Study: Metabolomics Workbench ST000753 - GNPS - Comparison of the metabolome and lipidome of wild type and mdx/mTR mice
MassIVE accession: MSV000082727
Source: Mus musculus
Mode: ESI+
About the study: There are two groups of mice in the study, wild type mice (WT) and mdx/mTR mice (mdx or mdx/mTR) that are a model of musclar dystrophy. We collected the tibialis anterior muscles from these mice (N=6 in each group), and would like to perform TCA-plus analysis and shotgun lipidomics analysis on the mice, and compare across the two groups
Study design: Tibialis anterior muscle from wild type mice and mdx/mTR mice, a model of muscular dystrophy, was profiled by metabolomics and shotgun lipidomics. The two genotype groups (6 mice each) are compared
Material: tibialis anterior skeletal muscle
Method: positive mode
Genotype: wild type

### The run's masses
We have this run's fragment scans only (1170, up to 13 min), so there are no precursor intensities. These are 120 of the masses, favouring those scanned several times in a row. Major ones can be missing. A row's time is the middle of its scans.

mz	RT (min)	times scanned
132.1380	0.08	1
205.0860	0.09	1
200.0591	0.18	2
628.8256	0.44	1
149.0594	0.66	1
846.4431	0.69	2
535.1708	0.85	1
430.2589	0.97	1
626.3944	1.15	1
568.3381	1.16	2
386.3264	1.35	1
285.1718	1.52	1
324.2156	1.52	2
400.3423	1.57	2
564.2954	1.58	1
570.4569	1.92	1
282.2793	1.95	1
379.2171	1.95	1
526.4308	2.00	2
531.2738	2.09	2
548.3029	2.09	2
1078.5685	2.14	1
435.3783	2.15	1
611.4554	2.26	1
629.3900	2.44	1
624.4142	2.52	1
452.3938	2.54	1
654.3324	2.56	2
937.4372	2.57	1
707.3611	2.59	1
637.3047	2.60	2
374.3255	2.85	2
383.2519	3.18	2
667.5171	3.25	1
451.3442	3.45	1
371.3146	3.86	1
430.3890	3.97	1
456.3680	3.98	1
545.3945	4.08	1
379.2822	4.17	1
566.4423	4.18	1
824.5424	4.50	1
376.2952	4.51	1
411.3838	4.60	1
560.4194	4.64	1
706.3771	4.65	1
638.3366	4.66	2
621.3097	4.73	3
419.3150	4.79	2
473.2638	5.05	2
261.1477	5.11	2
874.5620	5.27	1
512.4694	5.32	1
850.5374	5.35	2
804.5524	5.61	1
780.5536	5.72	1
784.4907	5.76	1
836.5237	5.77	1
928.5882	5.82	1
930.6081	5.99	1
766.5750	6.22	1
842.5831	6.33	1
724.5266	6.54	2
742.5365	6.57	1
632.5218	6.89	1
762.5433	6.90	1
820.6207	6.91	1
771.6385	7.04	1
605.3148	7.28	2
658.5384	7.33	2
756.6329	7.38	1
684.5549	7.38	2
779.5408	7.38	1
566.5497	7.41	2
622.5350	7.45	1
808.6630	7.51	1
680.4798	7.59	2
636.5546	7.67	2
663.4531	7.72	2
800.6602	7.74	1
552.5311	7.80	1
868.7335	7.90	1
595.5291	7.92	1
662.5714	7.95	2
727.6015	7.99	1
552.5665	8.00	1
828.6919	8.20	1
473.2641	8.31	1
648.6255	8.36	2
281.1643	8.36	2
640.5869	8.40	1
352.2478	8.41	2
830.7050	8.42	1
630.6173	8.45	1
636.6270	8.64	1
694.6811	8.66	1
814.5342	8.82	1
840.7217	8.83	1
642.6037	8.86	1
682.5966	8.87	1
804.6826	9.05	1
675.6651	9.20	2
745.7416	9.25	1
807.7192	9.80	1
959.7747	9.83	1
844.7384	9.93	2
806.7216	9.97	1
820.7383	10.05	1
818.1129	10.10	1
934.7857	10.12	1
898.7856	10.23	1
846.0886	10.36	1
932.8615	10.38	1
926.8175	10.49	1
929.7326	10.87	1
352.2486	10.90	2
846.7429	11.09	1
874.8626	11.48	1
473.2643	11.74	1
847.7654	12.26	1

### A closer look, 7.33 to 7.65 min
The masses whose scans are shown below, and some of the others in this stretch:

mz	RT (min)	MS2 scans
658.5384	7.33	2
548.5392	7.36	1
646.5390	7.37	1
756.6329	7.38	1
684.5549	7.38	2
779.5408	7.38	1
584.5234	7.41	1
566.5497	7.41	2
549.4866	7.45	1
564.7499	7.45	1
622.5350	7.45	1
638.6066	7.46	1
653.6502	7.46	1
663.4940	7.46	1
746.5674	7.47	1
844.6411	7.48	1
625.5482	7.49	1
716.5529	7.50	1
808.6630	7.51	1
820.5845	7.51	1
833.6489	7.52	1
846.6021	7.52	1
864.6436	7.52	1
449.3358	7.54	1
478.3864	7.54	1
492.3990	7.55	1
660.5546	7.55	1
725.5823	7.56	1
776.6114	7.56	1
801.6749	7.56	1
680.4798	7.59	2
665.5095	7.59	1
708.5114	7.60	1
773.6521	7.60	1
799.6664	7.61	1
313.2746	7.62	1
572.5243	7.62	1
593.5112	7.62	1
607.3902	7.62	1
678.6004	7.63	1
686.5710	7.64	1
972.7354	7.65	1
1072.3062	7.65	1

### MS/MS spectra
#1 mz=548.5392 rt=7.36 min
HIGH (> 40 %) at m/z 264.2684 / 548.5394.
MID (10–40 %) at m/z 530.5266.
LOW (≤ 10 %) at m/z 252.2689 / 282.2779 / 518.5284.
Ion formula C36H70NO2+; adduct and structure open.
Annotated peaks:
  252.2689 = C17H34N+
  264.2684 = C18H34N+
  282.2779 = C18H36NO+
  530.5266 = C36H68NO+
  548.5394 = C36H70NO2+ (precursor)

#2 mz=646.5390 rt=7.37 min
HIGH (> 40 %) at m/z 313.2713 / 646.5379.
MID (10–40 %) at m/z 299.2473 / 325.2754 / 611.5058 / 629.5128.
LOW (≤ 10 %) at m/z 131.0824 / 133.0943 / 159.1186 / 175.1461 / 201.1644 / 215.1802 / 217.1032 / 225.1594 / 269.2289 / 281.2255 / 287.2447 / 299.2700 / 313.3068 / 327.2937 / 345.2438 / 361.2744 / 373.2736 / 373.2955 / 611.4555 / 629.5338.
Ion formula probably C40H72NO5+.
Annotated peaks:
  215.1802 = C16H23+
  281.2255 = C21H29+
  313.2713 = C19H37O3+
  325.2754 = C23H35N+•
  361.2744 = C23H37O3+
  373.2736 = C24H37O3+
  373.2955 = C21H41O5+
  611.5058 = C40H67O4+
  629.5128 = C40H69O5+
  646.5379 = C40H72NO5+ (precursor)

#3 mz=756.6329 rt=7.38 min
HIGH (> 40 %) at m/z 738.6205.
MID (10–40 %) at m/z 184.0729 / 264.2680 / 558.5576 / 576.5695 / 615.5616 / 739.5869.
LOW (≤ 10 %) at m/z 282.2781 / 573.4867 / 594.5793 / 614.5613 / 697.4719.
C44H86NO8+; most likely C44H85NO8 as [M+H]+. No structure assigned.
Annotated peaks:
  264.2680 = C18H34N+
  558.5576 = C38H72NO+
  576.5695 = C38H74NO2+
  594.5793 = C38H76NO3+
  738.6205 = C44H84NO7+

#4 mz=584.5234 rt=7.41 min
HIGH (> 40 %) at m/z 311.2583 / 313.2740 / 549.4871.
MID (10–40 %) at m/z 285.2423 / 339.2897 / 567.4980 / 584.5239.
diacylglycerol; DG 32:1; C35H66O5; [M+NH4]+.
Annotated peaks:
  285.2423 = C17H33O3+
  311.2583 = C19H35O3+
  313.2740 = C19H37O3+
  339.2897 = C21H39O3+
  549.4871 = C35H65O4+
  567.4980 = C35H67O5+
  584.5239 = C35H70NO5+ (precursor)

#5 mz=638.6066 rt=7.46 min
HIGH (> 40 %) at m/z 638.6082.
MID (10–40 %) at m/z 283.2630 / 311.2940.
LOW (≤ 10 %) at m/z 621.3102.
Ion formula probably C40H80NO4+.
Annotated peaks:
  283.2630 = C18H35O2+
  311.2940 = C20H39O2+
  638.6082 = C40H80NO4+ (precursor)

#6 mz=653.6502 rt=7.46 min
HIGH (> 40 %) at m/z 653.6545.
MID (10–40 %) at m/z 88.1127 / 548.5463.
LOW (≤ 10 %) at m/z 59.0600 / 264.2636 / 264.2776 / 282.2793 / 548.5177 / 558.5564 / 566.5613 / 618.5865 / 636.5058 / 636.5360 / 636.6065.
Likely inorganic or metal-containing ion.

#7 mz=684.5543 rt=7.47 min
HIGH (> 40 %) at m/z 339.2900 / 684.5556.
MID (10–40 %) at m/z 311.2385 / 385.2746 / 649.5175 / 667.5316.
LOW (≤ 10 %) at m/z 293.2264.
[M+NH4]+ of DG 18:1_22:6, C43H70O5 (rule-based lipid annotation).
Annotated peaks:
  293.2264 = C22H29+
  339.2900 = C21H39O3+
  385.2746 = C25H37O3+
  649.5175 = C43H69O4+
  667.5316 = C43H71O5+
  684.5556 = C43H74NO5+ (precursor)

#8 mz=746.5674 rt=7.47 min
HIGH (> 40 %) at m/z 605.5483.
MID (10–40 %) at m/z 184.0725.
Ion formula C41H81NO8P+; adduct and structure open.
Annotated peaks:
  184.0725 = C5H15NO4P+
  605.5483 = C39H73O4+

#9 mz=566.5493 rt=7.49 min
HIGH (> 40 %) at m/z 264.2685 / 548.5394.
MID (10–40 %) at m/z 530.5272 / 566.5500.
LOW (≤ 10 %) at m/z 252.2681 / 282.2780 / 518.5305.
Level 3: Cer 18:1;O2/18:0 | C36H71NO3 | [M+H]+.
Annotated peaks:
  252.2681 = C17H34N+
  264.2685 = C18H34N+
  282.2780 = C18H36NO+
  530.5272 = C36H68NO+
  548.5394 = C36H70NO2+
  566.5500 = C36H72NO3+ (precursor)

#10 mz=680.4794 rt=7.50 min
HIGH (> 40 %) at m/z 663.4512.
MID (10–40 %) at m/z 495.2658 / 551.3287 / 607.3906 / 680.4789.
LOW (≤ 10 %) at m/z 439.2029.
Likely Tris(2,4-di-tert-butylphenyl)phosphate, CC(C)(C)c1ccc(OP(=O)(Oc2ccc(C(C)(C)C)cc2C(C)(C)C)Oc2ccc(C(C)(C)C)cc2C(C)(C)C)c(C(C)(C)C)c1 (C42H63O4P, [M+NH4]+). Class: Organic phosphoric acids and derivatives.
Chance of each structure for C42H63O4P [M+NH4]+:
  0.73 Tris(2,4-di-tert-butylphenyl)phosphate, CC(C)(C)c1ccc(OP(=O)(Oc2ccc(C(C)(C)C)cc2C(C)(C)C)Oc2ccc(C(C)(C)C)cc2C(C)(C)C)c(C(C)(C)C)c1
  0.04 tris(3,5-ditert-butylphenyl) phosphate, CC(C)(C)c1cc(OP(=O)(Oc2cc(C(C)(C)C)cc(C(C)(C)C)c2)Oc2cc(C(C)(C)C)cc(C(C)(C)C)c2)cc(C(C)(C)C)c1
  0.23 none of these
Annotated peaks:
  439.2029 = C26H32O4P+
  495.2658 = C30H40O4P+
  551.3287 = C34H48O4P+
  607.3906 = C38H56O4P+
  663.4512 = C42H64O4P+
  680.4789 = C42H67NO4P+ (precursor)

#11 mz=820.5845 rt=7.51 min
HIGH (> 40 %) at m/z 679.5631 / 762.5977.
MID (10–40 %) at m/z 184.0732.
Ion formula probably C47H83NO8P+.

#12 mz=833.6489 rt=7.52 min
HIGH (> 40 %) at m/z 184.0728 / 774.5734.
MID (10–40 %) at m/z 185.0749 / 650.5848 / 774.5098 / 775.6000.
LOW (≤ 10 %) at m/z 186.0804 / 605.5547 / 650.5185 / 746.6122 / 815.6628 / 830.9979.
Ion formula C47H91N2NaO6P+; adduct and structure open.
Annotated peaks:
  774.5734 = C44H82NNaO6P+
  775.6000 = C45H85NaO6P+

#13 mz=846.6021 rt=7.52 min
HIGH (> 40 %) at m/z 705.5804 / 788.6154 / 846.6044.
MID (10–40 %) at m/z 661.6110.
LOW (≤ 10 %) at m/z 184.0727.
Formula only (level 4): ion C49H85NO8P+; adduct uncertain.
Annotated peaks:
  184.0727 = C5H15NO4P+
  661.6110 = C43H81O4+
  705.5804 = C47H77O4+
  846.6044 = C49H85NO8P+ (precursor)

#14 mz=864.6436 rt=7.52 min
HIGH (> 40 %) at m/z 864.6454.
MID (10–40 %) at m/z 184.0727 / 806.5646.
Ion formula probably C50H91NO8P+.
Annotated peaks:
  184.0727 = C5H15NO4P+
  806.5646 = C46H81NO8P+
  864.6454 = C50H91NO8P+ (precursor)

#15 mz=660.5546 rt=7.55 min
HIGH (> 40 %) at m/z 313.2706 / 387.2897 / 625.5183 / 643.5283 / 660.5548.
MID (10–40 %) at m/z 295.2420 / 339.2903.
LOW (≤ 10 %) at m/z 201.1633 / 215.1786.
Fragments are those of a diacylglycerol. Mass fits DG 16:0_22:5, C41H70O5, as [M+NH4]+.
Annotated peaks:
  201.1633 = C15H21+
  215.1786 = C16H23+
  295.2420 = C22H31+
  339.2903 = C21H39O3+
  387.2897 = C25H39O3+
  625.5183 = C41H69O4+
  643.5283 = C41H71O5+
  660.5548 = C41H74NO5+ (precursor)

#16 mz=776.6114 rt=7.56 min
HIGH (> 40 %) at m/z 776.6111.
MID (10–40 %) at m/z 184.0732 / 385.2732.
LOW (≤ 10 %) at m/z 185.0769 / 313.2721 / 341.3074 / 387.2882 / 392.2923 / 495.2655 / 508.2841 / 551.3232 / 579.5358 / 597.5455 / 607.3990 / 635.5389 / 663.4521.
[M+H]+ of PC 35:0, C43H86NO8P (rule-based lipid annotation).
Annotated peaks:
  184.0732 = C5H15NO4P+
  313.2721 = C19H37O3+
  579.5358 = C37H71O4+
  635.5389 = C36H76O6P+
  776.6111 = C43H87NO8P+ (precursor)

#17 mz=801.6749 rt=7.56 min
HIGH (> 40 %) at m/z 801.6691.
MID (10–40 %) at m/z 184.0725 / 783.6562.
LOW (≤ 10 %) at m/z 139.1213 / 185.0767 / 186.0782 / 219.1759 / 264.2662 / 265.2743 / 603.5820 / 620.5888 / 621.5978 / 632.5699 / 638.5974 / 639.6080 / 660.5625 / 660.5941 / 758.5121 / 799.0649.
Probably SM 41:2;O2, C46H91N2O6P, as [M+H]+. What was isolated is the M+2 isotope of that ion.

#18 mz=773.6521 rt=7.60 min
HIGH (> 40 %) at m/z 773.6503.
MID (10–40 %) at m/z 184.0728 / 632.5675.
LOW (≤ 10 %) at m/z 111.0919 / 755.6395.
Level 3: SM 39:1;O2 | C44H89N2O6P | [M+H]+.
Annotated peaks:
  111.0919 = C6H11N2+
  184.0728 = C5H15NO4P+
  755.6395 = C44H88N2O5P+
  773.6503 = C44H90N2O6P+ (precursor)

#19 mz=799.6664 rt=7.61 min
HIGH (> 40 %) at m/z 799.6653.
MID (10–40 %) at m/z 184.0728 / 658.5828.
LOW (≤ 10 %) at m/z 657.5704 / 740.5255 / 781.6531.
sphingomyelin; SM 41:2;O2; C46H91N2O6P; [M+H]+.
Annotated peaks:
  184.0728 = C5H15NO4P+
  781.6531 = C46H90N2O5P+
  799.6653 = C46H92N2O6P+ (precursor)

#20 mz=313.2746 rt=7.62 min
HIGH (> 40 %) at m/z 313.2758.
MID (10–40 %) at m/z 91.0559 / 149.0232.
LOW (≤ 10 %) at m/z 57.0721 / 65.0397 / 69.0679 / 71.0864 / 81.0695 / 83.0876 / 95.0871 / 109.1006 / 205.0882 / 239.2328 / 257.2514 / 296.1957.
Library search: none. No confident formula. Fragments with one fitting formula: 109.1006 C8H13+, 81.0695 C6H9+.

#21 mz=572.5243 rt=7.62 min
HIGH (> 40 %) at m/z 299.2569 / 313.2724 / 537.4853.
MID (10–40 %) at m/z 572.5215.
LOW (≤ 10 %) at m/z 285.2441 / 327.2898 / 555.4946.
[M+NH4]+ of DG 15:0_16:0, C34H66O5 (rule-based lipid annotation).
Annotated peaks:
  299.2569 = C18H35O3+
  313.2724 = C19H37O3+
  537.4853 = C34H65O4+
  555.4946 = C34H67O5+
  572.5215 = C34H70NO5+ (precursor)

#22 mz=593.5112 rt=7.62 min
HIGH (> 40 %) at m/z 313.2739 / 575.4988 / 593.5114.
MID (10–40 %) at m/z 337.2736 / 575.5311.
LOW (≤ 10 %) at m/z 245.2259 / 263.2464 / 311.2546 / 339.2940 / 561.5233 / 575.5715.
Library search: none. Candidate ion formulas, none certain: C35H70NaO5+ 0.11. Mass differences fit H2O to 575.4988.

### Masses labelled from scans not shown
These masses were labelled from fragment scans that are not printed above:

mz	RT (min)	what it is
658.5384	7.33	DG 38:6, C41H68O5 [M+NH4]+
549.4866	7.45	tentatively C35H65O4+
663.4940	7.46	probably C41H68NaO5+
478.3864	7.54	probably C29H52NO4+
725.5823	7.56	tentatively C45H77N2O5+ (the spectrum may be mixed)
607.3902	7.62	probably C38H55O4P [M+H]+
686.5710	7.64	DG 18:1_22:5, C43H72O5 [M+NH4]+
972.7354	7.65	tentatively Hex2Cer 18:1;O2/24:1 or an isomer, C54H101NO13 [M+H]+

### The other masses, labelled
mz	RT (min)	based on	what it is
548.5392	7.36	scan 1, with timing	probably [M+H-H2O]+ of the molecule that gives 566.5497 (Cer 18:1;O2/18:0)
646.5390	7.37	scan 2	tentatively C40H72NO5+
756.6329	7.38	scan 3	probably C44H85NO8 [M+H]+
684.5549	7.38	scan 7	DG 18:1_22:6, C43H70O5 [M+NH4]+
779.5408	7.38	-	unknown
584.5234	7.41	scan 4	DG 32:1, C35H66O5 [M+NH4]+
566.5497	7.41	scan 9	Cer 18:1;O2/18:0, C36H71NO3 [M+H]+
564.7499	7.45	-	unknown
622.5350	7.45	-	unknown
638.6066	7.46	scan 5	tentatively C40H80NO4+
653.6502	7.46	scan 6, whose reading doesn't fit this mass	unknown
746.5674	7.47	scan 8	C41H81NO8P+
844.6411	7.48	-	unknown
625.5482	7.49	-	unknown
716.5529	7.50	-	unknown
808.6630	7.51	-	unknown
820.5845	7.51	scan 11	tentatively C47H83NO8P+
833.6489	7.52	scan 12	C47H91N2NaO6P+
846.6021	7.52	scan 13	C49H85NO8P+
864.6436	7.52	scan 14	tentatively C50H91NO8P+
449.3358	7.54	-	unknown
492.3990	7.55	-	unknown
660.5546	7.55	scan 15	DG 16:0_22:5, C41H70O5 [M+NH4]+
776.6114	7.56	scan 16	PC 35:0, C43H86NO8P [M+H]+
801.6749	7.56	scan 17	perhaps an isotope peak of C46H92N2O6P+
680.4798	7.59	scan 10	likely Tris(2,4-di-tert-butylphenyl)phosphate, C42H63O4P [M+NH4]+, usually a lab contaminant
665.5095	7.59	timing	probably [M+Na]+ of the molecule that gives 660.5546 (DG 16:0_22:5)
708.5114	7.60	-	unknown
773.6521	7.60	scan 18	SM 39:1;O2, C44H89N2O6P [M+H]+
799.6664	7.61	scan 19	SM 41:2;O2, C46H91N2O6P [M+H]+
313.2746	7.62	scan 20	unknown
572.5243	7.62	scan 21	DG 15:0_16:0, C34H66O5 [M+NH4]+
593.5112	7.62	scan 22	unknown
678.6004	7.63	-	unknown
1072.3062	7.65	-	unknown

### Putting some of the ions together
- At 7.41 min, 2 masses probably come from one molecule, Cer 18:1;O2/18:0 (C36H71NO3): 566.5497 [M+H]+ and 548.5392 [M+H-H2O]+.
- At 7.55 min, 2 masses probably come from one molecule, DG 16:0_22:5 (C41H70O5): 660.5546 [M+NH4]+ and 665.5095 [M+Na]+.